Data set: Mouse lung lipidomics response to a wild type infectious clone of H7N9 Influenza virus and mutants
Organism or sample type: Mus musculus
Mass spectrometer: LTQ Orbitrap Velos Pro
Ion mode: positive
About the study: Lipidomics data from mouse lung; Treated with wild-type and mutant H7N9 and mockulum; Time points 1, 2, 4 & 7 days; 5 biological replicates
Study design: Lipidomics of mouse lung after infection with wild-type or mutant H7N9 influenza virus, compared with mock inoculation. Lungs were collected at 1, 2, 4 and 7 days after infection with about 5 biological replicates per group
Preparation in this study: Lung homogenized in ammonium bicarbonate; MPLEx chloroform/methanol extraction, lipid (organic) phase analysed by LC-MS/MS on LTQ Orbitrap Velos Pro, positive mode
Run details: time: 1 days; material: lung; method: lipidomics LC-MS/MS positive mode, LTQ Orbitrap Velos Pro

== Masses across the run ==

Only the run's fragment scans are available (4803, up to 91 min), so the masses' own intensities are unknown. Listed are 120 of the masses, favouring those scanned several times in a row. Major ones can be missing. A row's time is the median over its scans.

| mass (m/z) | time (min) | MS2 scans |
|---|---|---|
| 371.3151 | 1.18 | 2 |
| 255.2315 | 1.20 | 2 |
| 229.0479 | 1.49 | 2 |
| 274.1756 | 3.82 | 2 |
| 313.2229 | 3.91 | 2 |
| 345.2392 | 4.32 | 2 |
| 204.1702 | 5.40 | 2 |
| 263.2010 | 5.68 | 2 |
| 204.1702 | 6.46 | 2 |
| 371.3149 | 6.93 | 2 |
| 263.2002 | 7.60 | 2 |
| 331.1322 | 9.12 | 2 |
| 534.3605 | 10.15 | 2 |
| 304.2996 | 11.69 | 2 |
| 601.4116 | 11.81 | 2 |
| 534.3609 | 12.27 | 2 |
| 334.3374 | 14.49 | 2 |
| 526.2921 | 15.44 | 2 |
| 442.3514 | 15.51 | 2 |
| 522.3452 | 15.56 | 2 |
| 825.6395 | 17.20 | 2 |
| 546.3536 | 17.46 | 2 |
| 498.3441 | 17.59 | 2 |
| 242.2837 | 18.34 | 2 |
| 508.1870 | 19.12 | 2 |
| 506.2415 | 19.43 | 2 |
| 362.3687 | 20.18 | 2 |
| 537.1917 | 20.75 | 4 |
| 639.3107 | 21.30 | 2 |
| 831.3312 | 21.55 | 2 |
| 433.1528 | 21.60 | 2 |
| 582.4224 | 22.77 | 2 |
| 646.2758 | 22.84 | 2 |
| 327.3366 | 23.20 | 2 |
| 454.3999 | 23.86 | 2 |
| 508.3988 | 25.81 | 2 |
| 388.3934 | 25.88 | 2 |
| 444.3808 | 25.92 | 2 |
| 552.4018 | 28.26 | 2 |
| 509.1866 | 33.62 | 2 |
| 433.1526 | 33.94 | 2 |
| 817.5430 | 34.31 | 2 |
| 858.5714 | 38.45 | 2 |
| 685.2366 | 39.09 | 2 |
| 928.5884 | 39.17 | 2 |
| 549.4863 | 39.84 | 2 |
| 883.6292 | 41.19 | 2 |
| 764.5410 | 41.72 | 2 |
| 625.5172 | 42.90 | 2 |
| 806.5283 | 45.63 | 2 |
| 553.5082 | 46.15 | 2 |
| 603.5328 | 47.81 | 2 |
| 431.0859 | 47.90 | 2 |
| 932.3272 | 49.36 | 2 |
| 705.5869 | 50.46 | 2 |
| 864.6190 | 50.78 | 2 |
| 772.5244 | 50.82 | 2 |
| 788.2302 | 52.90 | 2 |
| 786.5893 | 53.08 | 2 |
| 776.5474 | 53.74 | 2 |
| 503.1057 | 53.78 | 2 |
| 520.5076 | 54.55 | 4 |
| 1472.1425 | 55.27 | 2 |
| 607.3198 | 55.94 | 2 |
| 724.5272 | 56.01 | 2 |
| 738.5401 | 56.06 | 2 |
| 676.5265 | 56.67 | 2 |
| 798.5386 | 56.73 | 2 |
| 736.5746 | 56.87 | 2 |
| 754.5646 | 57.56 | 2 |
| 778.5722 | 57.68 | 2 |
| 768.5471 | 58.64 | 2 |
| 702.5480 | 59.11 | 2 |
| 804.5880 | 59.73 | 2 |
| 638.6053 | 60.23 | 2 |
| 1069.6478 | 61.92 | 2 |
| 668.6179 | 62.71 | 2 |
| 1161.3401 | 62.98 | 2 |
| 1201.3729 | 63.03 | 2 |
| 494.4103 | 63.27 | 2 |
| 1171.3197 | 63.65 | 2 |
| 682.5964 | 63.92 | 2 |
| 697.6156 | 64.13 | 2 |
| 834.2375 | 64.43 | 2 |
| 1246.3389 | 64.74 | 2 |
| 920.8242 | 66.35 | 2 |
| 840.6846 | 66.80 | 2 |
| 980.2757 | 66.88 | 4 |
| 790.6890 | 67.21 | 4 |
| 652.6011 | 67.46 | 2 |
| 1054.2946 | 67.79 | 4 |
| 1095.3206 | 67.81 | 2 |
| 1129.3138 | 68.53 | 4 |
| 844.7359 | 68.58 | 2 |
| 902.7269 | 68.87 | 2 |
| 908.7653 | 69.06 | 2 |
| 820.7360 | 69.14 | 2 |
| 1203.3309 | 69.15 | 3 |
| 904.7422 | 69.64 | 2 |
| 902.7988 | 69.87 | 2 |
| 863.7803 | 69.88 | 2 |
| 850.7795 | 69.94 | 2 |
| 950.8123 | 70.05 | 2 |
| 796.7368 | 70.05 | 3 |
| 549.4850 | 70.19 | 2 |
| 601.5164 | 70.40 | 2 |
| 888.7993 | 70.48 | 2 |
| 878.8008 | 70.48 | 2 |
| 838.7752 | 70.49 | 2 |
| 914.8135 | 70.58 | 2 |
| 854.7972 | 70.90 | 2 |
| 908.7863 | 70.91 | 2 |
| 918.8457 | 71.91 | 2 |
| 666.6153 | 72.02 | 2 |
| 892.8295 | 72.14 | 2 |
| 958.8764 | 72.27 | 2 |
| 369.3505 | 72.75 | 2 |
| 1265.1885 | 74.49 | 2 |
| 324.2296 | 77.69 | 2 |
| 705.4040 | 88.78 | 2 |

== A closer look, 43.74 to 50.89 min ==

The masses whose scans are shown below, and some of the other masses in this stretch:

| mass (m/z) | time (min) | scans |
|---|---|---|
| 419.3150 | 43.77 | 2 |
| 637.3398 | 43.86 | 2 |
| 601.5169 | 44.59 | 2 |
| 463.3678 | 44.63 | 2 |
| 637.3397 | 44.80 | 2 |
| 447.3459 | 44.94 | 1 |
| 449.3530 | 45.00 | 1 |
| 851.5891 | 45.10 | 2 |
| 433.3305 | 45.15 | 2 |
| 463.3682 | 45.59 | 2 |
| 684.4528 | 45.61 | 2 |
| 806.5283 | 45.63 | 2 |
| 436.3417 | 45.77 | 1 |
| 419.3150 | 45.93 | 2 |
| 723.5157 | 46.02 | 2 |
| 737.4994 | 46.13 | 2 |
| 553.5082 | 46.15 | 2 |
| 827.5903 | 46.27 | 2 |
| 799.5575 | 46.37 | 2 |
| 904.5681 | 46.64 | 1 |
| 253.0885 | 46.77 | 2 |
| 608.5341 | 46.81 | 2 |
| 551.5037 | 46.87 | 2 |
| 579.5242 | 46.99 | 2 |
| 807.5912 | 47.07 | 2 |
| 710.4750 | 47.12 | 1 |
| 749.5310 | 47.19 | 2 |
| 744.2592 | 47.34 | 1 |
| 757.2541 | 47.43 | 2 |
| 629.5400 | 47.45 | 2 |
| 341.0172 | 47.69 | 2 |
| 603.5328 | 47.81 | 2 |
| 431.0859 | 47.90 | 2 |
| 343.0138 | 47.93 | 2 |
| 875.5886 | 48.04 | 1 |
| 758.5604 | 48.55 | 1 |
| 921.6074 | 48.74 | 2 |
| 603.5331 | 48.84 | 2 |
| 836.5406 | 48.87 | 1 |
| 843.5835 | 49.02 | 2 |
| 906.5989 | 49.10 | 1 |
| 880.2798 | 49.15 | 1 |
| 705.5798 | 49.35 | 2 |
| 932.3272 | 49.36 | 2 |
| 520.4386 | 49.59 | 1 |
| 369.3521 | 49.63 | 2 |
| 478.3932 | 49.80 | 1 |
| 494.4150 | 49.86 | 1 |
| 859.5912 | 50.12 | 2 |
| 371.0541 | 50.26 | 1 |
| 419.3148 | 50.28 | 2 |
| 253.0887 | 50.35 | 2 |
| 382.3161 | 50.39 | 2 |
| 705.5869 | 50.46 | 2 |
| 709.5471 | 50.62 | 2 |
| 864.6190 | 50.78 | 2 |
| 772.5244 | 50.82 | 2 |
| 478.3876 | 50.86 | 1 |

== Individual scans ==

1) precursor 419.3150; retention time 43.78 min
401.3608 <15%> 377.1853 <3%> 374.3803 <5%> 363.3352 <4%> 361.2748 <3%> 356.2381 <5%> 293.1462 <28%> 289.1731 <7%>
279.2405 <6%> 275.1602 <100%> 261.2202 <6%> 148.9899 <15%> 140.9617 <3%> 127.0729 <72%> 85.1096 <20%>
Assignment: Ion formula C26H43O4+; adduct and structure open. This scan alone may not settle the call. Some main peaks are unassigned, so the spectrum may be mixed.

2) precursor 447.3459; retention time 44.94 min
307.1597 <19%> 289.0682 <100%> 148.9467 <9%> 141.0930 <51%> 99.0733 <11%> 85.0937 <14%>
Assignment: Ion formula probably C28H47O4+. Some main peaks are unassigned, so the spectrum may be mixed.

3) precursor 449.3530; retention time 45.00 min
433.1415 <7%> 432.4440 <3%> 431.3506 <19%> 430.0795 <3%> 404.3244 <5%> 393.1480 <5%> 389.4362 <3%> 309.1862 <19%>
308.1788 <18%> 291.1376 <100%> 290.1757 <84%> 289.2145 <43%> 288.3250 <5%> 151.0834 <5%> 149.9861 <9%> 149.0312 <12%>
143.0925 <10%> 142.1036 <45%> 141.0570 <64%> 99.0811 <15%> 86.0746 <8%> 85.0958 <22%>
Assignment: Fragments with one fitting formula: 143.0925 C5H11N4O+, 99.0811 C6H11O+.

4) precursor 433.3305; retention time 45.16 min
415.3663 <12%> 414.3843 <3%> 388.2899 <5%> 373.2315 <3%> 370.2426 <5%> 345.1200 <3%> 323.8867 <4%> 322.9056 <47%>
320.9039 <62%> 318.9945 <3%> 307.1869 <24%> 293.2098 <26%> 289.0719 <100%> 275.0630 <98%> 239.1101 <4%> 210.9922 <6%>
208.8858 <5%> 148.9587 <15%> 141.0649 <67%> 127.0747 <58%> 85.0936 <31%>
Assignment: Ion formula probably C27H45O4+. Some main peaks are unassigned, so the spectrum may be mixed.

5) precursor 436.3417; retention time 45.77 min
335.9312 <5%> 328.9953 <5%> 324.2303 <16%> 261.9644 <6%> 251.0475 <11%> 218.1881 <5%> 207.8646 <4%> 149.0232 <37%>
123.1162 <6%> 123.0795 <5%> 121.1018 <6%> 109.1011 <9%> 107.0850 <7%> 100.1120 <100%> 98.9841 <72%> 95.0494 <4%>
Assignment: Fragments with one fitting formula: 123.1162 C9H15+, 121.1018 C9H13+, 109.1011 C8H13+, 107.0850 C8H11+, 100.1120 C6H14N+.

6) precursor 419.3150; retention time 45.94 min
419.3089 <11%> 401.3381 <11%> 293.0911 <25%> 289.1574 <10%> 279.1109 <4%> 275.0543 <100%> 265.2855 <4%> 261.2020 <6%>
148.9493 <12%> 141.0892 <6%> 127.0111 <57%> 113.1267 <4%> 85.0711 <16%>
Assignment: Ion formula C26H43O4+; adduct and structure open. This scan alone may not settle the call. Some main peaks are unassigned, so the spectrum may be mixed.

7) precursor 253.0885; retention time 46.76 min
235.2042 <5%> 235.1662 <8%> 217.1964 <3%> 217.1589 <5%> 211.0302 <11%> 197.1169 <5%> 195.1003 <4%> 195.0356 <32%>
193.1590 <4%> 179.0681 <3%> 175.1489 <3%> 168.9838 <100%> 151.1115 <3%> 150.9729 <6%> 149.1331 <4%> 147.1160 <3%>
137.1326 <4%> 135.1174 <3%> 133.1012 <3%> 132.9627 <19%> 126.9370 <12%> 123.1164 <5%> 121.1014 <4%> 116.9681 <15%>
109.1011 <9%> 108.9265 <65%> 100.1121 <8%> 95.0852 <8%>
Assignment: Fragments with one fitting formula: 123.1164 C9H15+, 109.1011 C8H13+, 95.0852 C7H11+.

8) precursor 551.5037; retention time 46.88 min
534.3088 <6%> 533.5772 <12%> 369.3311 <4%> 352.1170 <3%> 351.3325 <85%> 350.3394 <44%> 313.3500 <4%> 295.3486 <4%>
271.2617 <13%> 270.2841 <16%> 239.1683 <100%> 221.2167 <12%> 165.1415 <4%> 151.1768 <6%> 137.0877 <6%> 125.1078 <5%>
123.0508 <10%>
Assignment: Ion formula C35H67O4+; adduct and structure open. This scan alone may not settle the call.

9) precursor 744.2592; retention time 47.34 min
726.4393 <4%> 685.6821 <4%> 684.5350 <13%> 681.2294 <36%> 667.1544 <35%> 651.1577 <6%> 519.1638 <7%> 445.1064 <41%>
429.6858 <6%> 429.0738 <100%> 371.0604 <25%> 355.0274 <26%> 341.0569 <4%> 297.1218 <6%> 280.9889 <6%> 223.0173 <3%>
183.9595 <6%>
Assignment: Candidate ion formulas, none certain: C35H42N3O15+ 0.18.

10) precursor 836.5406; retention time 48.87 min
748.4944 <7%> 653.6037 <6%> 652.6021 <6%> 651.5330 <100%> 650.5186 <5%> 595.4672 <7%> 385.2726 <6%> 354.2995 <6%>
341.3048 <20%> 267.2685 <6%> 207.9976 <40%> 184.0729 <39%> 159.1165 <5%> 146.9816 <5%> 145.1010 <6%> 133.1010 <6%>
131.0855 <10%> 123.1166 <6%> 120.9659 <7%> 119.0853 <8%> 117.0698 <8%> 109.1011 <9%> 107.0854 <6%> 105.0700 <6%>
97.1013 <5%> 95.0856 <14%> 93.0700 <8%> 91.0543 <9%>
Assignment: Ion formula C46H79NO10P+; adduct and structure open. Estimated probability 1.00. Class: Glycerophospholipids.
Peak formulas, by exact mass:
  652.6021: C44H78NO2+ (C2HO8P lost)
  595.4672: C32H68O7P+
  354.2995: C21H40NO3+
  341.3048: C21H41O3+
  267.2685: C18H35O+
  184.0729: C5H15NO4P+
  159.1165: C12H15+
  145.1010: C11H13+
  133.1010: C10H13+
  131.0855: C10H11+
  123.1166: C9H15+
  119.0853: C9H11+
  117.0698: C9H9+
  109.1011: C8H13+
  107.0854: C8H11+
  105.0700: C8H9+
  97.1013: C7H13+
  95.0856: C7H11+
  93.0700: C7H9+
  91.0543: C7H7+

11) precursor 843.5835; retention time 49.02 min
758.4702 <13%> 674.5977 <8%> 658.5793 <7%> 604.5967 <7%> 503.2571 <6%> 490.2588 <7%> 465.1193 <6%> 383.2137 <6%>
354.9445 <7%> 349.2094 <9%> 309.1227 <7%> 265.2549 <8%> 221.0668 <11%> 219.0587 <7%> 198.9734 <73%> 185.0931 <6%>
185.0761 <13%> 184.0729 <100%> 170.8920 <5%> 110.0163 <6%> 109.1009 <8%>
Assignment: A weak lead: PS 39:4, C45H80NO10P, [M+NH4]+.

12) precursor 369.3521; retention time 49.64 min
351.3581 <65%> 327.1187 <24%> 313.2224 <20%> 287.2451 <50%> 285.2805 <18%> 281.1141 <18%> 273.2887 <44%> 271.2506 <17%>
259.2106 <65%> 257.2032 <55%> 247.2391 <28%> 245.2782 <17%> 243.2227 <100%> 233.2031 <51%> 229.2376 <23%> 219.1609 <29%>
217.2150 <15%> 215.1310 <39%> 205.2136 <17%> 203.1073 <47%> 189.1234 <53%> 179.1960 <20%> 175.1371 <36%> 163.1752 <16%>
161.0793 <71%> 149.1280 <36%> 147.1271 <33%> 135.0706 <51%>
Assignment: Ion formula C27H45+; adduct and structure open. This scan alone may not settle the call. Some main peaks are unassigned, so the spectrum may be mixed.

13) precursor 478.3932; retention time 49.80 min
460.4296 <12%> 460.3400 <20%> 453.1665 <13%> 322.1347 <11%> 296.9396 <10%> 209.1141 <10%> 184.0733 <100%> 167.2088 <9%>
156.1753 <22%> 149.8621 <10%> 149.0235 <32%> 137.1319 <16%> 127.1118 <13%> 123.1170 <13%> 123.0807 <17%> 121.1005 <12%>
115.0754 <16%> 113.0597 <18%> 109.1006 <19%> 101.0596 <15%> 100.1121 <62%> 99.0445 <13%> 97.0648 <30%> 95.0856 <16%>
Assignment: Fragments with one fitting formula: 156.1753 C10H22N+, 137.1319 C10H17+, 127.1118 C8H15O+, 123.1170 C9H15+, 123.0807 C8H11O+, 121.1005 C9H13+, 115.0754 C6H11O2+, 113.0597 C6H9O2+, 109.1006 C8H13+, 101.0596 C5H9O2+, 100.1121 C6H14N+, 99.0445 C5H7O2+, 97.0648 C6H9O+, 95.0856 C7H11+.

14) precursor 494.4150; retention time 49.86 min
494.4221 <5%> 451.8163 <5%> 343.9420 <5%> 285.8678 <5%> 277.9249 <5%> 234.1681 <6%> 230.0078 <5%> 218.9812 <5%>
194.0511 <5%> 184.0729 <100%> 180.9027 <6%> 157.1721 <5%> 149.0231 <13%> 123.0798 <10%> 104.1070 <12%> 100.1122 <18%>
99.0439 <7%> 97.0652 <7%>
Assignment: Fragments with one fitting formula: 104.1070 C5H14NO+, 100.1122 C6H14N+, 99.0439 C5H7O2+, 97.0652 C6H9O+.

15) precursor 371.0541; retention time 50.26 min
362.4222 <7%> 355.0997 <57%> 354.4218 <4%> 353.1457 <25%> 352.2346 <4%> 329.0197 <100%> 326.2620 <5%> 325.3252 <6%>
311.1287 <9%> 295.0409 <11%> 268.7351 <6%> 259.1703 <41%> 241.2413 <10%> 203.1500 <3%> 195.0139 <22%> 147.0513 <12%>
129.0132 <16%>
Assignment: Reads as metal adduct ion. This scan alone may not settle the call. Estimated probability 0.69.

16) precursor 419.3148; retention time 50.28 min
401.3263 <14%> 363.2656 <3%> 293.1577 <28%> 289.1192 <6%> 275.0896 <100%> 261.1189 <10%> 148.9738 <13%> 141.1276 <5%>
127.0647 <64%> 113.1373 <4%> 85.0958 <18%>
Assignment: Ion formula C26H43O4+; adduct and structure open. This scan alone may not settle the call. Some main peaks are unassigned, so the spectrum may be mixed.

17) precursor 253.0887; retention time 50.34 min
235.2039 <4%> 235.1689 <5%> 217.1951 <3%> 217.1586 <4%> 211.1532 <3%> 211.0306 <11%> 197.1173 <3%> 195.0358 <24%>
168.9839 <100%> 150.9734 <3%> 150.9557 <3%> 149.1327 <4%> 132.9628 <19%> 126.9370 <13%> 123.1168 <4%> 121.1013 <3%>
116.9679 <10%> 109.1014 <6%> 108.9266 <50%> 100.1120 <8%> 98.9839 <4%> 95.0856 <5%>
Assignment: Fragments with one fitting formula: 109.1014 C8H13+.

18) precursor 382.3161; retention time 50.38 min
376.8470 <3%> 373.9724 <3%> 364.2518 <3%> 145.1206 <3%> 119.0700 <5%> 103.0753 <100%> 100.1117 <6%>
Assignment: Fragments with one fitting formula: 119.0700 C5H11O3+, 103.0753 C5H11O2+, 100.1117 C6H14N+.

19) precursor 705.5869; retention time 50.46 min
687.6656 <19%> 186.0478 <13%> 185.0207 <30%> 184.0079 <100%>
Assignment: Ion formula C39H82N2O6P+; adduct and structure open. This scan alone may not settle the call.

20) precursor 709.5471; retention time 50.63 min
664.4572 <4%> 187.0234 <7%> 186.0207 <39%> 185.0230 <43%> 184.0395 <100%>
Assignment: Candidate ion formulas, none certain: C37H78N2O8P+ 0.29.

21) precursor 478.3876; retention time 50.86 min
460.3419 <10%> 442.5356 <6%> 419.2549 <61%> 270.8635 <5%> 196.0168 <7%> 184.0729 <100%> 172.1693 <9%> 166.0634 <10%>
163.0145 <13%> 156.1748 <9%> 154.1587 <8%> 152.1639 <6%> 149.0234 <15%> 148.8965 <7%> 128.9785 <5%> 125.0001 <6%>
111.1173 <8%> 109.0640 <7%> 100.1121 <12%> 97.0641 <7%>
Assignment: Fragments with one fitting formula: 156.1748 C10H22N+, 154.1587 C10H20N+, 111.1173 C8H15+, 100.1121 C6H14N+.

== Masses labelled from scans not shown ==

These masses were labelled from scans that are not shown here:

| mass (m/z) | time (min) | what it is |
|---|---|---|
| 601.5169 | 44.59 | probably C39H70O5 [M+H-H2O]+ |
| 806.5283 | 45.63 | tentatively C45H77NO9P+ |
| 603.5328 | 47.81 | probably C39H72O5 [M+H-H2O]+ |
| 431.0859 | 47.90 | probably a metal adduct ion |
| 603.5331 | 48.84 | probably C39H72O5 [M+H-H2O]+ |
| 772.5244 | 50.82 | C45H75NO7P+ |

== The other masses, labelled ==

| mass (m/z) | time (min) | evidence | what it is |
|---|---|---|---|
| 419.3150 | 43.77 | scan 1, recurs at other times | probably C26H43O4+ (the spectrum may be mixed) (perhaps background, or a peak's tail) |
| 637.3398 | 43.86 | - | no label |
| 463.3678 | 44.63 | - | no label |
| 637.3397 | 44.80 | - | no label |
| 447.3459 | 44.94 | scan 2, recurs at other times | tentatively C28H47O4+ (the spectrum may be mixed) (perhaps background, or a peak's tail) |
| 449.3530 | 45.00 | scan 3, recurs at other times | no label (perhaps background, or a peak's tail) |
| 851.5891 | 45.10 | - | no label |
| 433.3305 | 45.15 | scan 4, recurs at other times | tentatively C27H45O4+ (the spectrum may be mixed) (perhaps background, or a peak's tail) |
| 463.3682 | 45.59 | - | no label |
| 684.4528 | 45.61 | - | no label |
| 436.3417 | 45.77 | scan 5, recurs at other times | no label (perhaps background, or a peak's tail) |
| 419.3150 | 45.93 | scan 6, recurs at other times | probably C26H43O4+ (the spectrum may be mixed) (perhaps background, or a peak's tail) |
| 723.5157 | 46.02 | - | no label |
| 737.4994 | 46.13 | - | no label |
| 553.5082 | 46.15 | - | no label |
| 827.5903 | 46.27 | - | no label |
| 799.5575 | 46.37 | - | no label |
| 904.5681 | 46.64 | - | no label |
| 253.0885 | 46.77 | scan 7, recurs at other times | no label (perhaps background, or a peak's tail) |
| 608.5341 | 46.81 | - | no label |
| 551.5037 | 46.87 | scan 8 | probably C35H67O4+ |
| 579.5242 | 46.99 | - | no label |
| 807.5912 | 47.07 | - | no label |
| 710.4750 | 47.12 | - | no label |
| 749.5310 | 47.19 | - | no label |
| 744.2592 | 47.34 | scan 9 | no label |
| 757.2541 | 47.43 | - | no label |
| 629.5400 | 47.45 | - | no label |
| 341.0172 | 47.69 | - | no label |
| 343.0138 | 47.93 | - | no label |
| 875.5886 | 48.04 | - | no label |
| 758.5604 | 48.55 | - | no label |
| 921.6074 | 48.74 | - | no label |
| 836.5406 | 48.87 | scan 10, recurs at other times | C46H79NO10P+ (perhaps background, or a peak's tail) |
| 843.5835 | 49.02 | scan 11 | tentatively PS 39:4, C45H80NO10P [M+NH4]+ |
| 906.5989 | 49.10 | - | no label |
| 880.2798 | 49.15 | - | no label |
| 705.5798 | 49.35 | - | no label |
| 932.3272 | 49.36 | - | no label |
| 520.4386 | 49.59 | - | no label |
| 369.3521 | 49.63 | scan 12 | probably C27H45+ (the spectrum may be mixed) |
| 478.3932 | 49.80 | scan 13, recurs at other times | no label (perhaps background, or a peak's tail) |
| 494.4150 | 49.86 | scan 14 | no label |
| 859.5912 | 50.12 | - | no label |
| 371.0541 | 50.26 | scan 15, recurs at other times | probably a metal adduct ion (perhaps background, or a peak's tail) |
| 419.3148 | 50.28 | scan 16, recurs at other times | probably C26H43O4+ (the spectrum may be mixed) (perhaps background, or a peak's tail) |
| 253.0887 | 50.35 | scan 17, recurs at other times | no label (perhaps background, or a peak's tail) |
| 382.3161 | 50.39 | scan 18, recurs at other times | no label (perhaps background, or a peak's tail) |
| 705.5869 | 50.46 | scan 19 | probably C39H82N2O6P+ |
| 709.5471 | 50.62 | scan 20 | no label |
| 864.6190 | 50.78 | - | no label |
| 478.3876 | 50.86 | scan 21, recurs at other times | no label (perhaps background, or a peak's tail) |